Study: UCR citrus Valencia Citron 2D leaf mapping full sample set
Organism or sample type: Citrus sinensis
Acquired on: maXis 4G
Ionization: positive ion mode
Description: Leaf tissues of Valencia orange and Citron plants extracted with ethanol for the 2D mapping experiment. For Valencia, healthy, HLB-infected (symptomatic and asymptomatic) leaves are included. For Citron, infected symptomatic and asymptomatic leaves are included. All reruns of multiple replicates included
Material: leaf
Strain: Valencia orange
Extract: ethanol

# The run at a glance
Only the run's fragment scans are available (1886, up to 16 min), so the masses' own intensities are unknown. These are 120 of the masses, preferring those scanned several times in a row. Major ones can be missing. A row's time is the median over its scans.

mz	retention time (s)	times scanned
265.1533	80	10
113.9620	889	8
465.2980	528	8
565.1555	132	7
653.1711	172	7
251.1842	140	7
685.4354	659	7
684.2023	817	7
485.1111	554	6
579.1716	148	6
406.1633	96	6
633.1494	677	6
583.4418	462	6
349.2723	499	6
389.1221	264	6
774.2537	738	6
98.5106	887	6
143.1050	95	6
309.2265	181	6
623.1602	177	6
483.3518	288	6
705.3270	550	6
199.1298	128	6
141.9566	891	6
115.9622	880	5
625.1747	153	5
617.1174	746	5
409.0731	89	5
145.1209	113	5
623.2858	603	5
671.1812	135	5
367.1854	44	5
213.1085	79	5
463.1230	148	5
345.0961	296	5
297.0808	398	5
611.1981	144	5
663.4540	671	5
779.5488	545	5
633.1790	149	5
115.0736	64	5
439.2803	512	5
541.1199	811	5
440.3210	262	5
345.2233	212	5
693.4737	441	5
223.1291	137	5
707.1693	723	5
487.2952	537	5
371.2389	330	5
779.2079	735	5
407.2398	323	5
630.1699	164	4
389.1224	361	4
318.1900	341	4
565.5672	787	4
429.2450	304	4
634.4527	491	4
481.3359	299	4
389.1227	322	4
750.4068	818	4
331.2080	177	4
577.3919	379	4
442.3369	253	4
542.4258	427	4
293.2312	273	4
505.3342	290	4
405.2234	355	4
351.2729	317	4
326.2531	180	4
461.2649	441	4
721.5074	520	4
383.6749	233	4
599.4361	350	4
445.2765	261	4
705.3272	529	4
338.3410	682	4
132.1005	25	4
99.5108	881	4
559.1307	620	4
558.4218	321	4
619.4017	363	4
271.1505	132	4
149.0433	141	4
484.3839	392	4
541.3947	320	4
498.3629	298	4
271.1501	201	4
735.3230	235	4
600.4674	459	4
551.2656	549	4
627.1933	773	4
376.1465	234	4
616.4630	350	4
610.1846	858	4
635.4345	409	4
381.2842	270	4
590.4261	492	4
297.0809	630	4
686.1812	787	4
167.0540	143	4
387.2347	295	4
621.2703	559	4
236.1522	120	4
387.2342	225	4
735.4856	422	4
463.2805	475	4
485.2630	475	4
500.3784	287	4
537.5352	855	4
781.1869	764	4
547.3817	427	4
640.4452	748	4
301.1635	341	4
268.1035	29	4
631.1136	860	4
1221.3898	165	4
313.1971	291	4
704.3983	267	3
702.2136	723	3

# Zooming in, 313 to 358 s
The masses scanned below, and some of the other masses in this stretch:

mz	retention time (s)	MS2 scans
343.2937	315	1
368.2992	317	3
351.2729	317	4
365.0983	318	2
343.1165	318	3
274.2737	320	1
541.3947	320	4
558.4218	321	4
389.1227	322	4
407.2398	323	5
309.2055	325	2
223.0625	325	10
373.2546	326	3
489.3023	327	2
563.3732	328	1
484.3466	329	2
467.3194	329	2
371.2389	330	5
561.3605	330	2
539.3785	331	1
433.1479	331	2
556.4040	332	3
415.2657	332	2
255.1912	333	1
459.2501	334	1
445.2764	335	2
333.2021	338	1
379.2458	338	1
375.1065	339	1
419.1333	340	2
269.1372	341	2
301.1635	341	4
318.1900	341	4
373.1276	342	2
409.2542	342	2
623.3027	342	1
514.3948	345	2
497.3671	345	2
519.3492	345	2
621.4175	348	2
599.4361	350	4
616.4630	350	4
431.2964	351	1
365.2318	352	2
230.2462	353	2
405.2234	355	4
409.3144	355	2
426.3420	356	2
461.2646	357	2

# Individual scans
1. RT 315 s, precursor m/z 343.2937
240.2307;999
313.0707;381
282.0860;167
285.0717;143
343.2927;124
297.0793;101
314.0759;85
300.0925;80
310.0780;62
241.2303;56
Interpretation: Composition C19H39N2O3+; not identified further. (p = 0.95).
Annotated peaks:
- 240.2307: C15H30NO+
- 343.2927: C19H39N2O3+ precursor

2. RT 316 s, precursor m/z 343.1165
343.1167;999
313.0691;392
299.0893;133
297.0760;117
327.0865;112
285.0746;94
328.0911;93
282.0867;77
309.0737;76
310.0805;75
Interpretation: Level 2: Scutellarein tetramethyl ether | C19H18O6 | [M+H]+ | O=c1cc(-c2ccc(OC)cc2)oc2cc(OC)c(OC)c(OC)c12.
Annotated peaks:
- 285.0746: C16H13O5+ (loss of C3H6O)
- 297.0760: C17H13O5+ (loss of C2H6O)
- 299.0893: C17H15O5+ (loss of C2H4O)
- 309.0737: C18H13O5+
- 313.0691: C17H13O6+ (loss of C2H6)
- 327.0865: C18H15O6+ (loss of CH4)
- 343.1167: C19H19O6+ precursor

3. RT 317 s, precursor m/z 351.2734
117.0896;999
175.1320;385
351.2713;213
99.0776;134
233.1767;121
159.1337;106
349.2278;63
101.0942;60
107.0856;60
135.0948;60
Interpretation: Fragments with one fitting formula: 107.0856 C8H11+. Ranked ion formulas (unconfirmed): C18H39O6+ 0.22.

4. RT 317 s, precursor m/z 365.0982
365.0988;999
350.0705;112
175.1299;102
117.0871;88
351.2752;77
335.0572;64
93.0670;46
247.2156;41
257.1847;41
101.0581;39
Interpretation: Elutes with scan 2, and the two masses fit one molecule, C19H18O6, as [M+H]+ there and [M+Na]+ here. That would make the ion C19H18NaO6+.

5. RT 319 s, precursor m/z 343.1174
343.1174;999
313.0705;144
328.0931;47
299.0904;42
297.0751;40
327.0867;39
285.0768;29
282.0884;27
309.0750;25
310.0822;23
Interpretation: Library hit: Scutellarein tetramethyl ether; C19H18O6; [M+H]+; COc1ccc(-c2cc(=O)c3c(OC)c(OC)c(OC)cc3o2)cc1. Could also be 7,3',4',5'-tetramethoxyflavone (COc1ccc2c(=O)cc(-c3cc(OC)c(OC)c(OC)c3)oc2c1).
Annotated peaks:
- 285.0768: C16H13O5+ (loss of C3H6O)
- 297.0751: C17H13O5+ (loss of C2H6O)
- 299.0904: C17H15O5+ (loss of C2H4O)
- 309.0750: C18H13O5+
- 313.0705: C17H13O6+ (loss of C2H6)
- 327.0867: C18H15O6+ (loss of CH4)
- 343.1174: C19H19O6+ precursor

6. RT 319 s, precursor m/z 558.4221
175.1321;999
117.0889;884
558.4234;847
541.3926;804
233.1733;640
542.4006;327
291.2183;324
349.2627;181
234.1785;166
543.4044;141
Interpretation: Composition C27H60NO10+; not identified further. (p = 0.97).
Annotated peaks:
- 175.1321: C9H19O3+
- 233.1733: C12H25O4+
- 541.3926: C27H57O10+ (loss of NH3)
- 558.4234: C27H60NO10+ precursor

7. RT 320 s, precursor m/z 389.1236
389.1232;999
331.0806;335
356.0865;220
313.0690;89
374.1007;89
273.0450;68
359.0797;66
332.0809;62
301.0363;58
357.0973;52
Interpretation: Artemetin, COc1ccc(-c2oc3cc(OC)c(OC)c(O)c3c(=O)c2OC)cc1OC or a close isomer (C20H20O8, [M+H]+). (p = 0.95).
Ranked candidates for C20H20O8 [M+H]+:
- Artemetin, COc1ccc(-c2oc3cc(OC)c(OC)c(O)c3c(=O)c2OC)cc1OC 21%
- not listed 79%
Annotated peaks:
- 313.0690: C17H13O6+ (loss of C3H8O2)
- 331.0806: C17H15O7+ (loss of C3H6O)
- 357.0973: C19H17O7+ (loss of CH4O)
- 389.1232: C20H21O8+ precursor

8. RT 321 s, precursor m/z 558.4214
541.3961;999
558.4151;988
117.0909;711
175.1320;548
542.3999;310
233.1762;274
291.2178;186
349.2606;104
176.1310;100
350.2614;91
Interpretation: Composition C27H60NO10+; not identified further. (p = 0.97).
Annotated peaks:
- 117.0909: C6H13O2+
- 175.1320: C9H19O3+
- 541.3961: C27H57O10+ (loss of NH3)
- 558.4151: C27H60NO10+ precursor

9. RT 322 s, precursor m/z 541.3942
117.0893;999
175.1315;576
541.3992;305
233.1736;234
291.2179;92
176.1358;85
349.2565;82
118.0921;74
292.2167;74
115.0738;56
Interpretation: Composition C27H57O10+; not identified further. (p = 1.00).
Annotated peaks:
- 115.0738: C6H11O2+
- 117.0893: C6H13O2+
- 175.1315: C9H19O3+
- 233.1736: C12H25O4+
- 291.2179: C15H31O5+
- 349.2565: C18H37O6+
- 541.3992: C27H57O10+ precursor

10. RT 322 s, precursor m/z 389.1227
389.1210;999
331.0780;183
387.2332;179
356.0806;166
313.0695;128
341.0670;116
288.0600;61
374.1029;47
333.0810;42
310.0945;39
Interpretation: Tentatively Artemetin, COc1ccc(-c2oc3cc(OC)c(OC)c(O)c3c(=O)c2OC)cc1OC or a related isomer (C20H20O8, [M+H]+).

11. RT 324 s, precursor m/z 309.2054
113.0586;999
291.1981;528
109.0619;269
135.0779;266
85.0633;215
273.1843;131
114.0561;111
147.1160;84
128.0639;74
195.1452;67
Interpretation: Tentative composition C18H29O4+. This scan alone may not settle the call. (p = 0.89).
Annotated peaks:
- 85.0633: C5H9O+
- 113.0586: C6H9O2+
- 147.1160: C11H15+
- 273.1843: C18H25O2+ (loss of 2 H2O)

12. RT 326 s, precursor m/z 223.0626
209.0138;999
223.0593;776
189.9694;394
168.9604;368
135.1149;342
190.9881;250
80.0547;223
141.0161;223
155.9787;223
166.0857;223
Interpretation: Reads as metal adduct ion. This scan alone may not settle the call. (p = 0.71)

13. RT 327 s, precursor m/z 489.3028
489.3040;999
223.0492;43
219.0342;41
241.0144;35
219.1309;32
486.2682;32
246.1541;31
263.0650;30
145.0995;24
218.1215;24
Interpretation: Composition C23H46NaO9+; not identified further. This ion alone may not settle the call.

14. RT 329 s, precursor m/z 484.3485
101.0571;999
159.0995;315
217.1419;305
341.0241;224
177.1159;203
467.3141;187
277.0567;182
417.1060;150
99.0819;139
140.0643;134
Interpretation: Tentative composition C23H50NO9+. This ion alone may not settle the call. Some main peaks are unassigned, so the spectrum may be mixed.

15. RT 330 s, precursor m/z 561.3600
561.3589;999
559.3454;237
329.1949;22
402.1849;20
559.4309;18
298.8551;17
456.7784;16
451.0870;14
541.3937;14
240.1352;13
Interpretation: Tentative composition C27H54NaO10+. This ion alone may not settle the call.

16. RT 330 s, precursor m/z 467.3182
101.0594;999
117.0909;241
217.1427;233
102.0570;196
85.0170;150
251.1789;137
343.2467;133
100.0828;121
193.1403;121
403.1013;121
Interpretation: Tentative composition C23H47O9+. This scan alone may not settle the call. (p = 0.72).
Annotated peaks:
- 101.0594: C5H9O2+
- 117.0909: C6H13O2+
- 217.1427: C11H21O4+
- 251.1789: C19H23+

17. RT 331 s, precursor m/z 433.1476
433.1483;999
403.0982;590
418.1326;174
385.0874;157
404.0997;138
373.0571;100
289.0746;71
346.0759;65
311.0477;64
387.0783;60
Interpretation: Ion C22H25O9+, likely [M+H]+ of C22H24O9; structure open. (p = 0.90).
Ranked candidates for C22H24O9 [M+H]+:
- Agecorynin C, COc1cc(OC)c(-c2cc(=O)c3c(OC)c(OC)c(OC)c(OC)c3o2)cc1OC 8%
- COc1c(O)ccc2c(C3OC(CO)C(O)C(O)C3O)c3cc(C)cc(O)c3c(O)c12 6%
- not listed 86%
Annotated peaks:
- 385.0874: C20H17O8+
- 403.0982: C20H19O9+ (loss of C2H6)
- 433.1483: C22H25O9+ precursor

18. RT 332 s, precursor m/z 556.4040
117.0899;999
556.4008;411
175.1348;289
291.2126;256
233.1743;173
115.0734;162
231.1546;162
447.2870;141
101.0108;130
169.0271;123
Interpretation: Tentative composition C27H58NO10+. This ion alone may not settle the call. (p = 0.57).
Annotated peaks:
- 117.0899: C6H13O2+
- 233.1743: C12H25O4+

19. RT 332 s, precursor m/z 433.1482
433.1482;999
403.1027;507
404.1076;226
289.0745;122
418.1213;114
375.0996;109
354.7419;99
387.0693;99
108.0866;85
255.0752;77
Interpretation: Tentative composition C22H25O9+.

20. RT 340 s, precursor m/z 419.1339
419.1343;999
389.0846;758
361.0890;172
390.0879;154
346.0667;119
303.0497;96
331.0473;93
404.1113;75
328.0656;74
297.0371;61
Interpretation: Ion C21H23O9+, likely [M+H]+ of C21H22O9; structure open. (p = 0.93). Likely class: Flavonoids.
Ranked candidates for C21H22O9 [M+H]+:
- 7-Hydroxy-3,3',4',5,6,8-hexamethoxyflavone, COc1ccc(-c2oc3c(OC)c(O)c(OC)c(OC)c3c(=O)c2OC)cc1OC 6%
- 6-Hydroxy-3,3',4',5,7,8-hexamethoxyflavone, COc1ccc(-c2oc3c(OC)c(OC)c(O)c(OC)c3c(=O)c2OC)cc1OC 6%
- not listed 88%
Annotated peaks:
- 303.0497: C15H11O7+
- 361.0890: C18H17O8+ (loss of C3H6O)
- 389.0846: C19H17O9+ (loss of C2H6)
- 419.1343: C21H23O9+ precursor

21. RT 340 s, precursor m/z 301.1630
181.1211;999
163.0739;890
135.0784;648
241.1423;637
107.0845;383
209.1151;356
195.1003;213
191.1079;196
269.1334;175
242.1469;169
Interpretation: Ion C15H25O6+, likely [M+H]+ of C15H24O6; structure open. (p = 0.95).
Annotated peaks:
- 107.0845: C8H11+
- 163.0739: C10H11O2+
- 181.1211: C11H17O2+
- 195.1003: C11H15O3+
- 209.1151: C12H17O3+ (loss of C3H8O3)
- 241.1423: C13H21O4+ (loss of C2H4O2)

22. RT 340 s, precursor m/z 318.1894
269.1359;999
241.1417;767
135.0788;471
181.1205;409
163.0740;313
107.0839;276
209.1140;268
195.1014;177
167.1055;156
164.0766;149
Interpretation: Comes out with scan 21, and the two masses fit one molecule, C15H24O6, as [M+H]+ there and [M+NH4]+ here. The ion is then C15H28NO6+.
Annotated peaks:
- 107.0839: C8H11+
- 135.0788: C9H11O+
- 163.0740: C10H11O2+
- 167.1055: C10H15O2+
- 181.1205: C11H17O2+
- 241.1417: C13H21O4+ (loss of C2H7NO2)
- 269.1359: C14H21O5+

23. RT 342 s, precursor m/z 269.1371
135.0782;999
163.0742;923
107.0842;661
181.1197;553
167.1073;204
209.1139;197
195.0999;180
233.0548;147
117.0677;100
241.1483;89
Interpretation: Ion C14H21O5+, likely [M+H]+ of C14H20O5; structure open. This scan alone may not settle the call. (p = 0.76).
Annotated peaks:
- 107.0842: C8H11+
- 163.0742: C10H11O2+
- 167.1073: C10H15O2+
- 195.0999: C11H15O3+ (loss of C3H6O2)

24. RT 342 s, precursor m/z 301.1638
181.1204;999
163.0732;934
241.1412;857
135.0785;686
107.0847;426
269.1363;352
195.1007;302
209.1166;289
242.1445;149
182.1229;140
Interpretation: Ion C15H25O6+, likely [M+H]+ of C15H24O6; structure open. (p = 0.96).
Annotated peaks:
- 107.0847: C8H11+
- 181.1204: C11H17O2+
- 195.1007: C11H15O3+
- 209.1166: C12H17O3+ (loss of C3H8O3)
- 241.1412: C13H21O4+ (loss of C2H4O2)
- 269.1363: C14H21O5+ (loss of CH4O)

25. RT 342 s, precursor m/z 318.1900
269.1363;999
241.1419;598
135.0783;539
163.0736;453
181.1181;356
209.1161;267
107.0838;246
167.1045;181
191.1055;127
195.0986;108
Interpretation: Comes out with scan 21, and together they fit one molecule, C15H24O6, as [M+H]+ there and [M+NH4]+ here. So this ion is probably C15H28NO6+.
Annotated peaks:
- 163.0736: C10H11O2+
- 191.1055: C12H15O2+
- 209.1161: C12H17O3+
- 241.1419: C13H21O4+ (loss of C2H7NO2)
- 269.1363: C14H21O5+

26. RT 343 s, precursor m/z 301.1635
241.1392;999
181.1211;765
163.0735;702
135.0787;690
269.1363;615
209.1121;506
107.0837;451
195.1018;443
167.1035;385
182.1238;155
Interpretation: Ion C15H25O6+, likely [M+H]+ of C15H24O6; structure open. This scan alone may not settle the call. (p = 0.91).
Annotated peaks:
- 135.0787: C9H11O+
- 163.0735: C10H11O2+
- 181.1211: C11H17O2+
- 195.1018: C11H15O3+
- 269.1363: C14H21O5+ (loss of CH4O)

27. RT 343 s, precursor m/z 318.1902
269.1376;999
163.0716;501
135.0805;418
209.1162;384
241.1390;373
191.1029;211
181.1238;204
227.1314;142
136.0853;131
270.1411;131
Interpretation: Elutes with scan 21, and together they fit one molecule, C15H24O6, as [M+H]+ there and [M+NH4]+ here. That would make the ion C15H28NO6+.
Annotated peaks:
- 135.0805: C9H11O+
- 209.1162: C12H17O3+
- 269.1376: C14H21O5+

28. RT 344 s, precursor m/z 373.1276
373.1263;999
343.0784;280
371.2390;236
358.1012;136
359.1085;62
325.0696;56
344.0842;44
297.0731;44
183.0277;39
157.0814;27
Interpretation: Ion C20H21O7+, likely [M+H]+ of C20H20O7; structure open. (p = 0.98).
Ranked candidates for C20H20O7 [M+H]+:
- Tangeritin, COc1ccc(-c2cc(=O)c3c(OC)c(OC)c(OC)c(OC)c3o2)cc1 10%
- Auranetin, COc1ccc(-c2oc3c(OC)c(OC)c(OC)cc3c(=O)c2OC)cc1 6%
- not listed 84%
Annotated peaks:
- 183.0277: C8H7O5+
- 297.0731: C17H13O5+ (loss of C3H8O2)
- 325.0696: C18H13O6+
- 343.0784: C18H15O7+ (loss of C2H6)
- 359.1085: C19H19O7+ (loss of CH2)
- 373.1263: C20H21O7+ precursor

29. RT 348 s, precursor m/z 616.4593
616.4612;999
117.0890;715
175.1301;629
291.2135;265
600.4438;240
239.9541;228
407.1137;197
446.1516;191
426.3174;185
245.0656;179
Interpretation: Tentative composition C30H66NO11+. This ion alone may not settle the call.

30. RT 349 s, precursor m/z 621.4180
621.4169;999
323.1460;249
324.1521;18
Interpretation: [M+Na]+ of C30H62O11; best candidate, uncertain: PPG (10), CC(O)COC(C)COC(C)COC(C)COC(C)COC(C)COC(C)COC(C)COC(C)COC(C)CO. This ion alone may not settle the call. (p = 0.56)

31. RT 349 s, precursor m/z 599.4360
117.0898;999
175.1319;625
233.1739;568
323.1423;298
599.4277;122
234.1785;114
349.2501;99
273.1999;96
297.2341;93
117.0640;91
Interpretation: Appears at about the same time as scan 30, and together they fit one molecule, C30H62O11, as [M+Na]+ there and [M+H]+ here. [M+H]+ of C30H62O11; best candidate, uncertain: PPG (10), CC(O)COC(C)COC(C)COC(C)COC(C)COC(C)COC(C)COC(C)COC(C)COC(C)CO. (p = 0.60). Likely class: Organooxygen compounds.
Ranked candidates for C30H62O11 [M+H]+:
- PPG (10), CC(O)COC(C)COC(C)COC(C)COC(C)COC(C)COC(C)COC(C)COC(C)COC(C)CO 60%
- CC(O)COC(C)COC(C)COC(C)COC(C)COCC(C)OCC(C)OCC(C)OCC(C)OCC(C)O 17%
- not listed 23%
Annotated peaks:
- 117.0898: C6H13O2+
- 175.1319: C9H19O3+
- 233.1739: C12H25O4+
- 599.4277: C30H63O11+ precursor

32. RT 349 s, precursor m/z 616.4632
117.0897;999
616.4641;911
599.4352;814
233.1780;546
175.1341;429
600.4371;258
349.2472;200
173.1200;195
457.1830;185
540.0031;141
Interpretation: Appears at about the same time as scan 30, and the two masses fit one molecule, C30H62O11, as [M+Na]+ there and [M+NH4]+ here. The ion is then C30H66NO11+.
Annotated peaks:
- 117.0897: C6H13O2+
- 599.4352: C30H63O11+ (loss of NH3)
- 616.4641: C30H66NO11+ precursor

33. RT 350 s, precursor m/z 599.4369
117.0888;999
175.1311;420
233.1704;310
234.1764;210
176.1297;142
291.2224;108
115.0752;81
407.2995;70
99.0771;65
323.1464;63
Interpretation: Comes out with scan 30, and together they fit one molecule, C30H62O11, as [M+Na]+ there and [M+H]+ here. So this ion is probably C30H63O11+.

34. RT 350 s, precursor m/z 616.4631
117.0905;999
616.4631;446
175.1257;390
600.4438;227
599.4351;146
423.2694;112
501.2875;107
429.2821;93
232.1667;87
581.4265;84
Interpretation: Elutes with scan 30, and together they fit one molecule, C30H62O11, as [M+Na]+ there and [M+NH4]+ here. Tentatively PPG (10), CC(O)COC(C)COC(C)COC(C)COC(C)COC(C)COC(C)COC(C)COC(C)COC(C)CO or a related isomer (C30H62O11, [M+NH4]+). This ion alone may not settle the call. (p = 0.57).
Annotated peaks:
- 117.0905: C6H13O2+
- 581.4265: C30H61O10+ (loss of H2O + NH3)
- 599.4351: C30H63O11+ (loss of NH3)
- 616.4631: C30H66NO11+ precursor

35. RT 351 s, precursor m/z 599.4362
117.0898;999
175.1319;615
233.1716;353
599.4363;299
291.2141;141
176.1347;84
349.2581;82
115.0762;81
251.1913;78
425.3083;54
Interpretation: Comes out with scan 30, and together they fit one molecule, C30H62O11, as [M+Na]+ there and [M+H]+ here. PPG (10), CC(O)COC(C)COC(C)COC(C)COC(C)COC(C)COC(C)COC(C)COC(C)COC(C)CO or a close isomer (C30H62O11, [M+H]+). (p = 0.94).
Ranked candidates for C30H62O11 [M+H]+:
- PPG (10), CC(O)COC(C)COC(C)COC(C)COC(C)COC(C)COC(C)COC(C)COC(C)COC(C)CO 43%
- CC(O)COC(C)COC(C)COC(C)COC(C)COCC(C)OCC(C)OCC(C)OCC(C)OCC(C)O 13%
- not listed 44%
Annotated peaks:
- 115.0762: C6H11O2+
- 117.0898: C6H13O2+
- 175.1319: C9H19O3+
- 291.2141: C15H31O5+
- 349.2581: C18H37O6+
- 425.3083: C21H45O8+
- 599.4363: C30H63O11+ precursor

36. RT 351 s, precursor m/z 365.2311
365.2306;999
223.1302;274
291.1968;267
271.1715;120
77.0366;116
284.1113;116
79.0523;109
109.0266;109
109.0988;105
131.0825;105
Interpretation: Tentative composition C21H33O5+. This scan alone may not settle the call.

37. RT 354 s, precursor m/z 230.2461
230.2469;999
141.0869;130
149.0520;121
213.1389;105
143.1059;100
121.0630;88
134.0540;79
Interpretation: Tentative composition C14H32NO+. This scan alone may not settle the call.

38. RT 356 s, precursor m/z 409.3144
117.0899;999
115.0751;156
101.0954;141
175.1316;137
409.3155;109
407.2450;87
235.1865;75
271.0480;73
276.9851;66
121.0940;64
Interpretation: Tentative composition C21H45O7+. (p = 0.59). Likely class: Organooxygen compounds.
Ranked candidates for C21H44O7 [M+H]+:
- CC(O)COC(C)COC(C)COC(C)COC(C)COC(C)COC(C)C (in silico) 11%
- not listed 89%
Annotated peaks:
- 101.0954: C6H13O+
- 115.0751: C6H11O2+
- 117.0899: C6H13O2+
- 175.1316: C9H19O3+
- 409.3155: C21H45O7+ precursor

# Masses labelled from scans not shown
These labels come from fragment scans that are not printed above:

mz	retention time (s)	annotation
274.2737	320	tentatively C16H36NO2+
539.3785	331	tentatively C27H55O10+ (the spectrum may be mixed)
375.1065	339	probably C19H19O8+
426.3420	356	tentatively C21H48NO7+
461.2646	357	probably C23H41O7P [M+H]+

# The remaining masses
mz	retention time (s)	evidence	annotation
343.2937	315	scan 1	C19H39N2O3+
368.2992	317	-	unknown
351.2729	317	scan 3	unknown
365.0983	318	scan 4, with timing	probably [M+Na]+ of the molecule that gives 343.1165 (putatively Scutellarein tetramethyl ether)
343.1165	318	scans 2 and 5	putatively Scutellarein tetramethyl ether, C19H18O6 [M+H]+
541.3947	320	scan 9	C27H57O10+
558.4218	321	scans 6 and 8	C27H60NO10+
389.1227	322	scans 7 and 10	Artemetin or an isomer, C20H20O8 [M+H]+
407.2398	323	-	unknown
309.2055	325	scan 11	tentatively C18H29O4+
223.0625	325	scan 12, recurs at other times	probably a metal adduct ion (perhaps background, or a peak's tail)
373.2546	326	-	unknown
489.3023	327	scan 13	probably C23H46NaO9+
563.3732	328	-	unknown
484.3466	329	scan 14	tentatively C23H50NO9+ (the spectrum may be mixed)
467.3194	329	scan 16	tentatively C23H47O9+
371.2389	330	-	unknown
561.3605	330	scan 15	tentatively C27H54NaO10+
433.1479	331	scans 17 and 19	probably C22H24O9 [M+H]+
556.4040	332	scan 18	tentatively C27H58NO10+
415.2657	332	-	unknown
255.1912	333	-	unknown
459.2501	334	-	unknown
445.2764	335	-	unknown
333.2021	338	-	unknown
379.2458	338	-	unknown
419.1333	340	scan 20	probably C21H22O9 [M+H]+
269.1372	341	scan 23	probably C14H20O5 [M+H]+
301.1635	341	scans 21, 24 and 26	probably C15H24O6 [M+H]+
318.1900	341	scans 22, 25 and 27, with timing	probably [M+NH4]+ of the molecule that gives 301.1635 (C15H24O6)
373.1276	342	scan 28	probably C20H20O7 [M+H]+
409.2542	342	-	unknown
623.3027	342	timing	probably [2M+Na]+ of the molecule that gives 301.1635 (C15H24O6)
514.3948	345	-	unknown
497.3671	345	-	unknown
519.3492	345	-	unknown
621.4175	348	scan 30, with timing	probably [M+Na]+ of the molecule that gives 599.4361 (PPG (10) or an isomer), usually a lab contaminant
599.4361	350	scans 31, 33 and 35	PPG (10) or an isomer, C30H62O11 [M+H]+, usually a lab contaminant
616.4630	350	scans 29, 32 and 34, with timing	probably [M+NH4]+ of the molecule that gives 599.4361 (PPG (10) or an isomer), usually a lab contaminant
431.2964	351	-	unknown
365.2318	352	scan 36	tentatively C21H33O5+
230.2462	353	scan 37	tentatively C14H32NO+
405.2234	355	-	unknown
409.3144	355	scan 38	tentatively C21H45O7+

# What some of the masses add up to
- At 318 s, 2 masses probably come from one molecule, putatively Scutellarein tetramethyl ether (C19H18O6): 343.1165 [M+H]+ and 365.0983 [M+Na]+.
- At 341 s, 3 masses probably come from one molecule, C15H24O6: 301.1635 [M+H]+, 318.1900 [M+NH4]+ and 623.3027 [2M+Na]+.
- At 350 s, 3 masses probably come from one molecule, PPG (10) or an isomer (C30H62O11), usually a lab contaminant: 599.4361 [M+H]+, 621.4175 [M+Na]+ and 616.4630 [M+NH4]+.